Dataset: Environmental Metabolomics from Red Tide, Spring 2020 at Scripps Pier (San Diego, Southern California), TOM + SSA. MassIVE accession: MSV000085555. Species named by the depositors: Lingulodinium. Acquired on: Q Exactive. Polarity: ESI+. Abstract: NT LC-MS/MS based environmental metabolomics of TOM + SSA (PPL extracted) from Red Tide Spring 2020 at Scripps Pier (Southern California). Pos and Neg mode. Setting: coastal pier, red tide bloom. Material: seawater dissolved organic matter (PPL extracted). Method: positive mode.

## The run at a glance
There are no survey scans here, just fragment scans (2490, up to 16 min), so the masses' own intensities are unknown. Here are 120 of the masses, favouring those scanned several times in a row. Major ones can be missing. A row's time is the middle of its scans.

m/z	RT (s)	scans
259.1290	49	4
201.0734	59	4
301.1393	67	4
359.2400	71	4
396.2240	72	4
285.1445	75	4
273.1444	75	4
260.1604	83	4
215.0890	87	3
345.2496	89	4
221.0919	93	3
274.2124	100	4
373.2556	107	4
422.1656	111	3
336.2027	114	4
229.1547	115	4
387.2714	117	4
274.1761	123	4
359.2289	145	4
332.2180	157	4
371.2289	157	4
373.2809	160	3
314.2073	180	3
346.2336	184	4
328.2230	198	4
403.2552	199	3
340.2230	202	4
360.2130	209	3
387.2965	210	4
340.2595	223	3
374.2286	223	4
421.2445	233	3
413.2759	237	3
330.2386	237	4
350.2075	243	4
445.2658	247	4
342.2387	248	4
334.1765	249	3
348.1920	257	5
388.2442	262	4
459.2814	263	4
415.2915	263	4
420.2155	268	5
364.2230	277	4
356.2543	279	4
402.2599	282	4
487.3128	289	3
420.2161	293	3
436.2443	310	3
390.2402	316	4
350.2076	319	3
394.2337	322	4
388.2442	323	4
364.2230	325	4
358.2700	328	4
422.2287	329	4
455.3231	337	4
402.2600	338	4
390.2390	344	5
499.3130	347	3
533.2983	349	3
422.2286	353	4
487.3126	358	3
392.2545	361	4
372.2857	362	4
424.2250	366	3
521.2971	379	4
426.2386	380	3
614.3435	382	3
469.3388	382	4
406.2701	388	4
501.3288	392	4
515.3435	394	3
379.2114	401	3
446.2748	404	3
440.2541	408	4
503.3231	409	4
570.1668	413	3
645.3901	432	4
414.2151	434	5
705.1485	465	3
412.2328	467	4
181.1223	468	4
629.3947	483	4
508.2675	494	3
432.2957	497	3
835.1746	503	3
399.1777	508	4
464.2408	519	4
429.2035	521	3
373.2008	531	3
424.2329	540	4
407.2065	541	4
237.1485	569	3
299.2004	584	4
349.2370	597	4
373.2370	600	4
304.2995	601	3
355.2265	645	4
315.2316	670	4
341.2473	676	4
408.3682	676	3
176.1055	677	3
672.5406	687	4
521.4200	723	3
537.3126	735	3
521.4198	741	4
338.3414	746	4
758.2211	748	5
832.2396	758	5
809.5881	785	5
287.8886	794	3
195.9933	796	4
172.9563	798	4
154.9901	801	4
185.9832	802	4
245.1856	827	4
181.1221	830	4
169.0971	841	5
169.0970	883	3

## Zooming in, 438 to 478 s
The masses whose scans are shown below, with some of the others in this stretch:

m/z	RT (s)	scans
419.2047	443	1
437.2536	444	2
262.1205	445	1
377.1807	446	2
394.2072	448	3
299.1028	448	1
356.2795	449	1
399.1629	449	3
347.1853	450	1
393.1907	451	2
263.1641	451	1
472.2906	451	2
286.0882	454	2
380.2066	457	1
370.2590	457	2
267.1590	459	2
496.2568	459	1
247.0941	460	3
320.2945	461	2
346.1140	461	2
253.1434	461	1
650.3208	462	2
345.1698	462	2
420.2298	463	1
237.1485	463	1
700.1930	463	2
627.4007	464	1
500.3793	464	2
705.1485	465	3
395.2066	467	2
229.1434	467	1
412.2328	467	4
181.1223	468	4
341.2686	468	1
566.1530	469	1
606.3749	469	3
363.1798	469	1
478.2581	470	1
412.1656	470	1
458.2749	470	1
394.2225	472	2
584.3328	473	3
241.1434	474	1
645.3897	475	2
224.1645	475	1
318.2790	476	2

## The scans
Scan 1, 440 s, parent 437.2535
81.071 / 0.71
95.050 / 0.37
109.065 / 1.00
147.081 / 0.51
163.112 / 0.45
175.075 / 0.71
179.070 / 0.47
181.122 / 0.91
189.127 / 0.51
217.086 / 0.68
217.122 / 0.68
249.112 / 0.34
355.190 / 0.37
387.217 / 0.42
Small ions: 163.112 C11H15O+, 109.065 C7H9O+, 95.050 C6H7O+, 81.071 C6H9+.

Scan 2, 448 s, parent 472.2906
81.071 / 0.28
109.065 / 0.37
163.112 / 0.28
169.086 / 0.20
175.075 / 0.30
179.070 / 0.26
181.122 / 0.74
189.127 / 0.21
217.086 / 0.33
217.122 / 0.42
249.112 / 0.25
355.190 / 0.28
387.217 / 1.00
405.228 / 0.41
Likely formula C24H38O8 ([M+NH4]+, ion C24H42NO8+). Estimated probability 0.88.
Peak formulas, by exact mass: 405.228: C23H33O6+; 387.217: C23H31O5+; 355.190: C22H27O4+; 249.112: C14H17O4+; 217.122: C14H17O2+; 217.086: C13H13O3+; 189.127: C13H17O+; 181.122: C11H17O2+; 179.070: C10H11O3+; 175.075: C11H11O2+; 169.086: C9H13O3+; 163.112: C11H15O+; 109.065: C7H9O+; 81.071: C6H9+

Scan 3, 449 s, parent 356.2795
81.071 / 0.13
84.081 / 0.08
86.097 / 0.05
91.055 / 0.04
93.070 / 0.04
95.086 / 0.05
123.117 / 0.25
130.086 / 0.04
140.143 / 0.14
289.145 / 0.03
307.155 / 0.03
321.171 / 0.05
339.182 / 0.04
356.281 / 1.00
Likely formula C20H37NO4 ([M+H]+, ion C20H38NO4+). Estimated probability 0.89.
Peak formulas, by exact mass: 356.281: C20H38NO4+ precursor; 140.143: C9H18N+; 130.086: C6H12NO2+; 123.117: C9H15+; 95.086: C7H11+; 93.070: C7H9+; 91.055: C7H7+; 86.097: C5H12N+; 84.081: C5H10N+; 81.071: C6H9+

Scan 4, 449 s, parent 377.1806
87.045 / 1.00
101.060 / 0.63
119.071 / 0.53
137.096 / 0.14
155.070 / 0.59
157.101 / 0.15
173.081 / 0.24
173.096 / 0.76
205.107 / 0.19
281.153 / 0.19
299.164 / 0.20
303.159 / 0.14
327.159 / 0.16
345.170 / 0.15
Likely formula C17H28O9 ([M+H]+, ion C17H29O9+). Estimated probability 0.86.
Candidates for C17H28O9 [M+H]+, with the chance of each: COC(=O)CC(C)OC(=O)CC(C)OC(=O)CC(C)OC(=O)CC(C)O (in silico), p=0.06; COC(C)CC(=O)OC(C)CC(=O)OC(C)CC(=O)OC(C)CC(=O)O (in silico), p=0.04; not listed, p=0.90
Peak formulas, by exact mass: 205.107: C9H17O5+; 173.096: C12H13O+; 173.081: C8H13O4+; 157.101: C12H13+; 155.070: C8H11O3+; 137.096: C9H13O+; 119.071: C5H11O3+; 101.060: C5H9O2+; 87.045: C4H7O2+

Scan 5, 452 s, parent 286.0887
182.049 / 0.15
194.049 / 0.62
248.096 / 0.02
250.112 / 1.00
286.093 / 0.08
Likely formula C11H16ClN5S ([M+H]+, ion C11H17ClN5S+). Estimated probability 0.74.
Peak formulas, by exact mass: 250.112: C11H16N5S+ loss of HCl; 194.049: C7H8N5S+ loss of C4H9Cl; 182.049: C6H8N5S+

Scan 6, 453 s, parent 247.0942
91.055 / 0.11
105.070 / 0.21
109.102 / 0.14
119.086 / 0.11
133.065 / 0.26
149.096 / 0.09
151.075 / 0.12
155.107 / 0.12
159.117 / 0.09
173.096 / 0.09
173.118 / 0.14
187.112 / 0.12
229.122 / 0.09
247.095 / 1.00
Likely formula C12H16O4 ([M+Na]+, ion C12H16NaO4+). This scan alone may not settle the call. Estimated probability 0.91.
Peak formulas, by exact mass: 247.095: C12H16NaO4+ precursor; 173.096: C12H13O+; 155.107: C9H15O2+ loss of C3HNaO2; 151.075: C9H11O2+ loss of C3H5NaO2; 149.096: C10H13O+ loss of C2H3NaO3; 133.065: C9H9O+; 119.086: C9H11+; 109.102: C8H13+; 105.070: C8H9+; 91.055: C7H7+

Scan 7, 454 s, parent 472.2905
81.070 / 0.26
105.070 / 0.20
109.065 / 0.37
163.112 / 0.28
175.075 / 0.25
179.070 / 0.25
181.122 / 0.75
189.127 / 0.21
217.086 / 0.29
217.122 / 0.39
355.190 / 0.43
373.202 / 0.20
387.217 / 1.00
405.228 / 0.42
Likely formula C24H38O8 ([M+NH4]+, ion C24H42NO8+). Estimated probability 0.88.
Peak formulas, by exact mass: 405.228: C23H33O6+; 387.217: C23H31O5+; 373.202: C22H29O5+; 355.190: C22H27O4+; 217.122: C14H17O2+; 217.086: C13H13O3+; 189.127: C13H17O+; 181.122: C11H17O2+; 179.070: C10H11O3+; 175.075: C11H11O2+; 163.112: C11H15O+; 109.065: C7H9O+; 105.070: C8H9+; 81.070: C6H9+

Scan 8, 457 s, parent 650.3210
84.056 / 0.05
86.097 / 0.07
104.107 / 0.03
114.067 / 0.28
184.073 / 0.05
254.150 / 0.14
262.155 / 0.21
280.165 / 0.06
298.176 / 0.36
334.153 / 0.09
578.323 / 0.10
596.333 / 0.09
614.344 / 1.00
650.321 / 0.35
Small ions: 114.067 C4H8N3O+, 86.097 C5H12N+.

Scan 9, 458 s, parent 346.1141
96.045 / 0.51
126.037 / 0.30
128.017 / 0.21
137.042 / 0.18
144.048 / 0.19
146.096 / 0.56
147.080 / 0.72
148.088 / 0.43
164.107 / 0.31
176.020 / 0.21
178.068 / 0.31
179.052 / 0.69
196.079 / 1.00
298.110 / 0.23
Likely formula C15H23NO4S2 ([M+H]+, ion C15H24NO4S2+). Estimated probability 0.87.
Peak formulas, by exact mass: 298.110: C14H20NO4S+ loss of CH4S; 196.079: C10H14NOS+; 179.052: C10H11OS+; 178.068: C10H12NS+; 176.020: C6H10NOS2+; 164.107: C10H14NO+; 148.088: C10H12O+•; 147.080: C10H11O+; 146.096: C10H12N+; 144.048: C6H10NOS+; 137.042: C8H9S+; 128.017: C5H6NOS+; 126.037: C6H8NS+; 96.045: C5H6NO+

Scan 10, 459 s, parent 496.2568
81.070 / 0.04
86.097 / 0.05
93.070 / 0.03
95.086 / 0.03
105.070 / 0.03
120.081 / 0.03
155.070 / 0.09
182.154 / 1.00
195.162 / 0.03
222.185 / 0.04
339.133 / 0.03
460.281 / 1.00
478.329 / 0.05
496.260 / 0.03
Precursor loses HCl to 460.281. Small ions: 155.070 C8H11O3+, 86.097 C5H12N+.

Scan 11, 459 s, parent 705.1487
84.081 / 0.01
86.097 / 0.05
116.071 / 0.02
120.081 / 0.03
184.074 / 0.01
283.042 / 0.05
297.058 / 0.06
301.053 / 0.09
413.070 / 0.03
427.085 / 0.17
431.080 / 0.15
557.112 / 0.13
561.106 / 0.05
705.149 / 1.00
Candidate ion formulas, none certain: C22H34N4O20P+ 0.10. Small ions: 116.071 C5H10NO2+, 84.081 C5H10N+.

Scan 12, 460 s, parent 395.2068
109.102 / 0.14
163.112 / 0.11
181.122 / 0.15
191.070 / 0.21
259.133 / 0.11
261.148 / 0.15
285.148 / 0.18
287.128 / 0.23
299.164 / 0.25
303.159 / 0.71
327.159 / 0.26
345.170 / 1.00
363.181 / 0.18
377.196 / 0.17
Likely formula C21H30O7 ([M+H]+, ion C21H31O7+). Estimated probability 0.90.
Peak formulas, by exact mass: 377.196: C21H29O6+ loss of H2O; 363.181: C20H27O6+ loss of CH4O; 345.170: C20H25O5+; 327.159: C20H23O4+; 303.159: C18H23O4+ loss of C3H8O3; 299.164: C19H23O3+; 285.148: C18H21O3+; 261.148: C16H21O3+; 259.133: C16H19O3+; 191.070: C11H11O3+; 181.122: C11H17O2+; 163.112: C11H15O+; 109.102: C8H13+

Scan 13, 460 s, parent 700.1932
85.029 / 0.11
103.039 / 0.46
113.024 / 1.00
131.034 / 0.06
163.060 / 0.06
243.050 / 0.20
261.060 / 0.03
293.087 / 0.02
Likely formula C26H34O21 ([M+NH4]+, ion C26H38NO21+). Estimated probability 0.89.
Peak formulas, by exact mass: 243.050: C10H11O7+; 163.060: C6H11O5+; 131.034: C5H7O4+; 113.024: C5H5O3+; 103.039: C4H7O3+; 85.029: C4H5O2+

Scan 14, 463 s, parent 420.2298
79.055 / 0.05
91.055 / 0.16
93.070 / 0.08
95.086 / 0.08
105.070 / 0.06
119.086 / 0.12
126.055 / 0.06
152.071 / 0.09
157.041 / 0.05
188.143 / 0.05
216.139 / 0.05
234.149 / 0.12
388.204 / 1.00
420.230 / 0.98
Candidate ion formulas, none certain: C23H35NO4P+ 0.23. Precursor loses CH4O to 388.204. Small ions: 152.071 C8H10NO2+, 126.055 C6H8NO2+, 119.086 C9H11+, 105.070 C8H9+, 95.086 C7H11+, 93.070 C7H9+, 91.055 C7H7+.

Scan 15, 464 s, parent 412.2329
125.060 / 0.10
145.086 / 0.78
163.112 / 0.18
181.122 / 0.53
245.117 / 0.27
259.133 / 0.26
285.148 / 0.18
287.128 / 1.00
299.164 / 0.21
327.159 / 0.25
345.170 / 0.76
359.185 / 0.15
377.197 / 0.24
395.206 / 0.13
Comes out with scan 12, and together they fit one molecule, C21H30O7, as [M+H]+ there and [M+NH4]+ here. That would make the ion C21H34NO7+.
Peak formulas, by exact mass: 395.206: C21H31O7+ loss of NH3; 377.197: C21H29O6+ loss of H2O + NH3; 359.185: C21H27O5+ loss of 2 H2O + NH3; 345.170: C20H25O5+; 327.159: C20H23O4+; 299.164: C19H23O3+; 285.148: C18H21O3+; 181.122: C11H17O2+; 163.112: C11H15O+; 145.086: C7H13O3+; 125.060: C7H9O2+

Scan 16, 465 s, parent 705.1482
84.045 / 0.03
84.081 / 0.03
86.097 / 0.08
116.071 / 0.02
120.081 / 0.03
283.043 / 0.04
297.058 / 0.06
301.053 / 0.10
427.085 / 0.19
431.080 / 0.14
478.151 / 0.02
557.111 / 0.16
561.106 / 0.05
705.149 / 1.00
Appears at about the same time as scan 13, and together they fit one molecule, C26H34O21, as [M+NH4]+ there and [M+Na]+ here. Going by this scan only: Small ions: 116.071 C5H10NO2+, 86.097 C5H12N+, 84.045 C4H6NO+.

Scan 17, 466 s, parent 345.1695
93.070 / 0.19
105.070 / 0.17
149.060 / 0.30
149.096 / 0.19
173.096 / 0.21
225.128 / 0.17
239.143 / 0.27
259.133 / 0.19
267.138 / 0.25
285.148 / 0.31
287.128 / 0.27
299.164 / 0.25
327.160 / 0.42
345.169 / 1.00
The ion is C20H25O5+. Estimated probability 1.00.
Peak formulas, by exact mass: 345.169: C20H25O5+ precursor; 327.160: C20H23O4+ loss of H2O; 299.164: C19H23O3+ loss of CH2O2; 287.128: C17H19O4+ loss of C3H6O; 267.138: C18H19O2+ loss of C2H6O3; 259.133: C16H19O3+ loss of C4H6O2; 239.143: C17H19O+; 225.128: C16H17O+; 173.096: C12H13O+; 149.096: C10H13O+; 149.060: C9H9O2+; 105.070: C8H9+; 93.070: C7H9+

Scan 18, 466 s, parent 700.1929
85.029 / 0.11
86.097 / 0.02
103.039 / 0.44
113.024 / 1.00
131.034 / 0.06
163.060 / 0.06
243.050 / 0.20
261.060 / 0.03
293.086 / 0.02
Likely formula C26H34O21 ([M+NH4]+, ion C26H38NO21+). Estimated probability 0.89.
Peak formulas, by exact mass: 243.050: C10H11O7+; 163.060: C6H11O5+; 131.034: C5H7O4+; 113.024: C5H5O3+; 103.039: C4H7O3+; 85.029: C4H5O2+

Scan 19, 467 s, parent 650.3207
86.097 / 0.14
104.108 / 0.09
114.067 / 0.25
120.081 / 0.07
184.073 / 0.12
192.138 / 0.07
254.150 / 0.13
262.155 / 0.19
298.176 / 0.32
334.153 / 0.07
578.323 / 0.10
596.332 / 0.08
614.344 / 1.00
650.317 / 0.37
Small ions: 114.067 C4H8N3O+, 104.108 C5H14NO+, 86.097 C5H12N+.

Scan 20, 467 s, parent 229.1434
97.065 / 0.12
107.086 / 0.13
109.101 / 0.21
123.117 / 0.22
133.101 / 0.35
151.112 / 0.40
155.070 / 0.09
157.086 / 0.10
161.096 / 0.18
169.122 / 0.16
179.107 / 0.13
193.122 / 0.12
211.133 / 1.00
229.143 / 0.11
Likely formula C12H20O4 ([M+H]+, ion C12H21O4+). Estimated probability 0.99.
Peak formulas, by exact mass: 229.143: C12H21O4+ precursor; 211.133: C12H19O3+ loss of H2O; 193.122: C12H17O2+ loss of 2 H2O; 179.107: C11H15O2+; 169.122: C10H17O2+ loss of C2H4O2; 161.096: C11H13O+; 157.086: C8H13O3+ loss of C4H8O; 155.070: C8H11O3+ loss of C4H10O; 151.112: C10H15O+ loss of C2H6O3; 133.101: C10H13+; 123.117: C9H15+; 109.101: C8H13+; 107.086: C8H11+; 97.065: C6H9O+

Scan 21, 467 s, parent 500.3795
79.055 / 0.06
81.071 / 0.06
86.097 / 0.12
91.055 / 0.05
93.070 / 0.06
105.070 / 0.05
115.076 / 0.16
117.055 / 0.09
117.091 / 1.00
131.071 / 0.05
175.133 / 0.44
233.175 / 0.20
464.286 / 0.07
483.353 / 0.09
[M+NH4]+ of C24H50O9; probably PPG (8), CC(O)COC(C)COC(C)COC(C)COC(C)COC(C)COC(C)COC(C)CO or a near isomer. Estimated probability 0.80.
Candidates for C24H50O9 [M+NH4]+, with the chance of each: PPG (8), CC(O)COC(C)COC(C)COC(C)COC(C)COC(C)COC(C)COC(C)CO, p=0.21; not listed, p=0.79
Peak formulas, by exact mass: 483.353: C24H51O9+ loss of NH3; 233.175: C12H25O4+; 175.133: C9H19O3+; 131.071: C6H11O3+; 117.091: C6H13O2+; 117.055: C5H9O3+; 115.076: C6H11O2+; 105.070: C8H9+; 93.070: C7H9+; 91.055: C7H7+; 81.071: C6H9+; 79.055: C6H7+

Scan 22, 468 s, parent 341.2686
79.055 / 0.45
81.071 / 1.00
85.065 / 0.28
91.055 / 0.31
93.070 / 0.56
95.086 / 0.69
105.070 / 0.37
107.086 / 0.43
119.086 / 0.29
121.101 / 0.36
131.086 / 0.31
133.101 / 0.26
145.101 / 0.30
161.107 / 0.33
Likely formula C20H36O4 ([M+H]+, ion C20H37O4+). Estimated probability 0.87.
Peak formulas, by exact mass: 145.101: C11H13+; 133.101: C10H13+; 131.086: C10H11+; 121.101: C9H13+; 119.086: C9H11+; 107.086: C8H11+; 105.070: C8H9+; 95.086: C7H11+; 93.070: C7H9+; 91.055: C7H7+; 85.065: C5H9O+; 81.071: C6H9+; 79.055: C6H7+

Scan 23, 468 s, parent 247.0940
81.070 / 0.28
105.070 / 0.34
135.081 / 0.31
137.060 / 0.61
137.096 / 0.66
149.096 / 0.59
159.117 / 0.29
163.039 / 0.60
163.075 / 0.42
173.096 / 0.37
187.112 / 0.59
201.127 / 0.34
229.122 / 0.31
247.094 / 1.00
Likely formula C12H16O4 ([M+Na]+, ion C12H16NaO4+). Estimated probability 0.98.
Peak formulas, by exact mass: 247.094: C12H16NaO4+ precursor; 173.096: C12H13O+; 163.075: C10H11O2+ loss of C2H5NaO2; 163.039: C9H7O3+; 149.096: C10H13O+ loss of C2H3NaO3; 137.096: C9H13O+; 137.060: C8H9O2+; 135.081: C9H11O+; 105.070: C8H9+; 81.070: C6H9+

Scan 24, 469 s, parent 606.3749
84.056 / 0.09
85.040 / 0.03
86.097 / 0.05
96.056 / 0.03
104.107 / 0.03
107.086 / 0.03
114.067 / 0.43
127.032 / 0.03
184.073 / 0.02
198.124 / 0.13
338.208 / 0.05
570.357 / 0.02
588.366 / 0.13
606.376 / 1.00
Tentative composition C32H52N3O8+. Estimated probability 0.61.
Peak formulas, by exact mass: 606.376: C32H52N3O8+ precursor; 588.366: C32H50N3O7+ loss of H2O; 338.208: C17H28N3O4+; 198.124: C9H16N3O2+; 114.067: C4H8N3O+; 107.086: C8H11+; 104.107: C5H14NO+; 96.056: C4H6N3+; 86.097: C5H12N+; 85.040: C3H5N2O+; 84.056: C3H6N3+

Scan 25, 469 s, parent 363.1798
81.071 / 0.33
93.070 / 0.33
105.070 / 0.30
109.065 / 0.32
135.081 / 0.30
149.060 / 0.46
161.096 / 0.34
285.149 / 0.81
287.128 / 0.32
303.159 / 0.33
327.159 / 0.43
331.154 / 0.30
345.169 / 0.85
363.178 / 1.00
Likely formula C20H26O6 ([M+H]+, ion C20H27O6+). Estimated probability 0.87.
Peak formulas, by exact mass: 363.178: C20H27O6+ precursor; 345.169: C20H25O5+ loss of H2O; 331.154: C19H23O5+ loss of CH4O; 327.159: C20H23O4+ loss of 2 H2O; 303.159: C18H23O4+ loss of C2H4O2; 287.128: C17H19O4+ loss of C3H8O2; 285.149: C18H21O3+ loss of C2H6O3; 161.096: C11H13O+; 149.060: C9H9O2+; 135.081: C9H11O+; 109.065: C7H9O+; 105.070: C8H9+; 93.070: C7H9+; 81.071: C6H9+

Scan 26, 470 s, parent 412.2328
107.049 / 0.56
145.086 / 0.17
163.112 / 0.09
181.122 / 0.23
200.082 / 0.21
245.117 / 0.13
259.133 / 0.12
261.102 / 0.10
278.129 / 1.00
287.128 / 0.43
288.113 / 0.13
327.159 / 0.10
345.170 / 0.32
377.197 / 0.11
Comes out with scan 12, and together they fit one molecule, C21H30O7, as [M+H]+ there and [M+NH4]+ here. The ion is then C21H34NO7+.

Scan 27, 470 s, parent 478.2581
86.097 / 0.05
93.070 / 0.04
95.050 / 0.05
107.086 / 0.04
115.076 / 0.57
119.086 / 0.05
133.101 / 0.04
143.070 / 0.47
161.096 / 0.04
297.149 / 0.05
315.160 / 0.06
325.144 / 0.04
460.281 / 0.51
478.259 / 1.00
Small ions: 143.070 C7H11O3+, 133.101 C10H13+, 119.086 C9H11+, 115.076 C6H11O2+, 107.086 C8H11+, 95.050 C6H7O+, 93.070 C7H9+, 86.097 C5H12N+.

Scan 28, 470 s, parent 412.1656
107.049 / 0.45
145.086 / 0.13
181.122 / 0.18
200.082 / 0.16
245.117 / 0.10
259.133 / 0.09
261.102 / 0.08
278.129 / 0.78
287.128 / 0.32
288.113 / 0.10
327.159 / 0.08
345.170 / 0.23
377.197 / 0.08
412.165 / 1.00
[M+H]+ of C25H21N3O3: Coelenteramide, O=C(Cc1ccc(O)cc1)Nc1ncc(-c2ccc(O)cc2)nc1Cc1ccccc1, or an isomer much like it. Estimated probability 0.99.
Candidates for C25H21N3O3 [M+H]+, with the chance of each: Coelenteramide, O=C(Cc1ccc(O)cc1)Nc1ncc(-c2ccc(O)cc2)nc1Cc1ccccc1, p=0.50; not listed, p=0.50
Peak formulas, by exact mass: 412.165: C25H22N3O3+ precursor; 288.113: C18H14N3O+; 287.128: C15H17N3O3+•; 278.129: C17H16N3O+; 261.102: C17H13N2O+; 245.117: C15H17O3+; 200.082: C11H10N3O+; 145.086: C7H13O3+; 107.049: C7H7O+

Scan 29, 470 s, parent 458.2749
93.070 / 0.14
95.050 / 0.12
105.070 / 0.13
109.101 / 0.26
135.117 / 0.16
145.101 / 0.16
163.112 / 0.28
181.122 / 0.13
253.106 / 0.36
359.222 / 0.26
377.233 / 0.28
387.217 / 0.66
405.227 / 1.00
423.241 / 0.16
The ion is C23H40NO8+. Estimated probability 0.91.
Peak formulas, by exact mass: 405.227: C23H33O6+ loss of 2 H2O + NH3; 387.217: C23H31O5+; 377.233: C22H33O5+; 359.222: C22H31O4+; 181.122: C11H17O2+; 163.112: C11H15O+; 145.101: C11H13+; 135.117: C10H15+; 109.101: C8H13+; 105.070: C8H9+; 95.050: C6H7O+; 93.070: C7H9+

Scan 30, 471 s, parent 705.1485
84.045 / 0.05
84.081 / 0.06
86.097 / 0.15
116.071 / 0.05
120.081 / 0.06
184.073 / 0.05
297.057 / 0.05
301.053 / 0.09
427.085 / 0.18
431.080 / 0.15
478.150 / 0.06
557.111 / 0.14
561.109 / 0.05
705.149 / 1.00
Elutes with scan 13, and together they fit one molecule, C26H34O21, as [M+NH4]+ there and [M+Na]+ here. Without that clue: Small ions: 116.071 C5H10NO2+, 86.097 C5H12N+, 84.081 C5H10N+, 84.045 C4H6NO+.

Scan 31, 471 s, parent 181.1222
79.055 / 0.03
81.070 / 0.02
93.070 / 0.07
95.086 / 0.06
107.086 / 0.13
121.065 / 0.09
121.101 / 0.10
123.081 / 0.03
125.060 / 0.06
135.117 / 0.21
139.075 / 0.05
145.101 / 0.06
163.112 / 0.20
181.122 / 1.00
Level 2: Dihydroactinidiolide | C11H16O2 | [M+H]+ | CC1(C)CCCC2(C)OC(=O)C=C12.
Peak formulas, by exact mass: 181.122: C11H17O2+ precursor; 163.112: C11H15O+ loss of H2O; 145.101: C11H13+ loss of 2 H2O; 139.075: C8H11O2+ loss of C3H6; 135.117: C10H15+ loss of CH2O2; 125.060: C7H9O2+ loss of C4H8; 123.081: C8H11O+ loss of C3H6O; 121.101: C9H13+ loss of C2H4O2; 121.065: C8H9O+ loss of C3H8O; 107.086: C8H11+ loss of C3H6O2; 95.086: C7H11+ loss of C4H6O2; 93.070: C7H9+ loss of C4H8O2; 81.070: C6H9+; 79.055: C6H7+

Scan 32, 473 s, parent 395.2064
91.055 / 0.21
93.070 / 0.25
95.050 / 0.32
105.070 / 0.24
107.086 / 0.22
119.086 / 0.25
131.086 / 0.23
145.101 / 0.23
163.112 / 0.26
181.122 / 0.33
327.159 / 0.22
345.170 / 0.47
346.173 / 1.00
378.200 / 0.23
Likely formula C21H30O7 ([M+H]+, ion C21H31O7+). Estimated probability 0.89.
Peak formulas, by exact mass: 345.170: C20H25O5+; 327.159: C20H23O4+; 181.122: C11H17O2+; 163.112: C11H15O+; 145.101: C11H13+; 131.086: C10H11+; 119.086: C9H11+; 107.086: C8H11+; 105.070: C8H9+; 95.050: C6H7O+; 93.070: C7H9+; 91.055: C7H7+

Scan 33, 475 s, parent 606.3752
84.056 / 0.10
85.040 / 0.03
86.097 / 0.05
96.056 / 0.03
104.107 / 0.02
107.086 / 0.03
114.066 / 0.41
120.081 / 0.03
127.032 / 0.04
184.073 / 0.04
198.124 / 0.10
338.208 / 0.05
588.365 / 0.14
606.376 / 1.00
Tentative composition C32H52N3O8+. Estimated probability 0.61.
Peak formulas, by exact mass: 606.376: C32H52N3O8+ precursor; 588.365: C32H50N3O7+ loss of H2O; 338.208: C17H28N3O4+; 198.124: C9H16N3O2+; 114.066: C4H8N3O+; 107.086: C8H11+; 104.107: C5H14NO+; 96.056: C4H6N3+; 86.097: C5H12N+; 85.040: C3H5N2O+; 84.056: C3H6N3+

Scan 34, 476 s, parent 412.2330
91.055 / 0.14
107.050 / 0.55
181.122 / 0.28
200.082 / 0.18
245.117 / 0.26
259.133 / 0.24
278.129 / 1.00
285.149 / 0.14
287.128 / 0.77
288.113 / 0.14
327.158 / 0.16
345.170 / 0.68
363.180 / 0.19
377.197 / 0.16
This mass peaks at the same time as that of scan 12, and together they fit one molecule, C21H30O7, as [M+H]+ there and [M+NH4]+ here. That would make the ion C21H34NO7+.

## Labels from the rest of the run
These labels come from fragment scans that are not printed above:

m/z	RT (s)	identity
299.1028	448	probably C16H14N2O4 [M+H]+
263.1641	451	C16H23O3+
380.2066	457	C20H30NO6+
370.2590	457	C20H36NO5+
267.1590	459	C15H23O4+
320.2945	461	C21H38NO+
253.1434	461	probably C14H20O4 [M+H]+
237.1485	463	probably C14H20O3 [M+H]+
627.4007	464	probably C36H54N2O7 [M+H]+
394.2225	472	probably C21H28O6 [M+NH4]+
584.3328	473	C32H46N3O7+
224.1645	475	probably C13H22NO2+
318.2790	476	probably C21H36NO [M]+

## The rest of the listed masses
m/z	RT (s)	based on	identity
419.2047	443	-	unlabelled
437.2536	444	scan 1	unlabelled
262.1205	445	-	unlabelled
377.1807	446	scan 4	probably C17H28O9 [M+H]+
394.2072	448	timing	probably [M+NH4]+ of the molecule that gives 377.1807 (C17H28O9)
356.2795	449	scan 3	probably C20H37NO4 [M+H]+
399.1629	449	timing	probably [M+Na]+ of the molecule that gives 377.1807 (C17H28O9)
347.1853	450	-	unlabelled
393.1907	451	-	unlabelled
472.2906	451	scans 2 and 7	probably C24H38O8 [M+NH4]+
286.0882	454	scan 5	probably C11H16ClN5S [M+H]+
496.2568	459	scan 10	unlabelled
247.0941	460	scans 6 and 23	probably C12H16O4 [M+Na]+
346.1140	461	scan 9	probably C15H23NO4S2 [M+H]+
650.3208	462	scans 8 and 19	unlabelled
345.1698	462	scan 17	C20H25O5+
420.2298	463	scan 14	unlabelled
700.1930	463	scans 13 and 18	probably C26H34O21 [M+NH4]+
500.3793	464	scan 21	likely PPG (8) or an isomer, C24H50O9 [M+NH4]+, usually a lab contaminant
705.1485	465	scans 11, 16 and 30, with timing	probably [M+Na]+ of the molecule that gives 700.1930 (C26H34O21)
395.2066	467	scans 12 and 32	probably C21H30O7 [M+H]+
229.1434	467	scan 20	probably C12H20O4 [M+H]+
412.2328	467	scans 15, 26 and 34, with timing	probably [M+NH4]+ of the molecule that gives 395.2066 (C21H30O7)
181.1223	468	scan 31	putatively Dihydroactinidiolide, C11H16O2 [M+H]+
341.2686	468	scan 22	probably C20H36O4 [M+H]+
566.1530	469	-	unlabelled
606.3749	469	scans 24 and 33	tentatively C32H52N3O8+
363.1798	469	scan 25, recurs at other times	probably C20H26O6 [M+H]+ (perhaps background, or a peak's tail)
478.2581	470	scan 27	unlabelled
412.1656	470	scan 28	Coelenteramide or an isomer, C25H21N3O3 [M+H]+
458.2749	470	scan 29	C23H40NO8+
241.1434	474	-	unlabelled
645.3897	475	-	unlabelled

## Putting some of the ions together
- At 446 s, 3 masses probably come from one molecule, C17H28O9: 377.1807 [M+H]+, 399.1629 [M+Na]+ and 394.2072 [M+NH4]+.
- At 463 s, 2 masses probably come from one molecule, C26H34O21: 700.1930 [M+NH4]+ and 705.1485 [M+Na]+.
- At 467 s, 2 masses probably come from one molecule, C21H30O7: 395.2066 [M+H]+ and 412.2328 [M+NH4]+.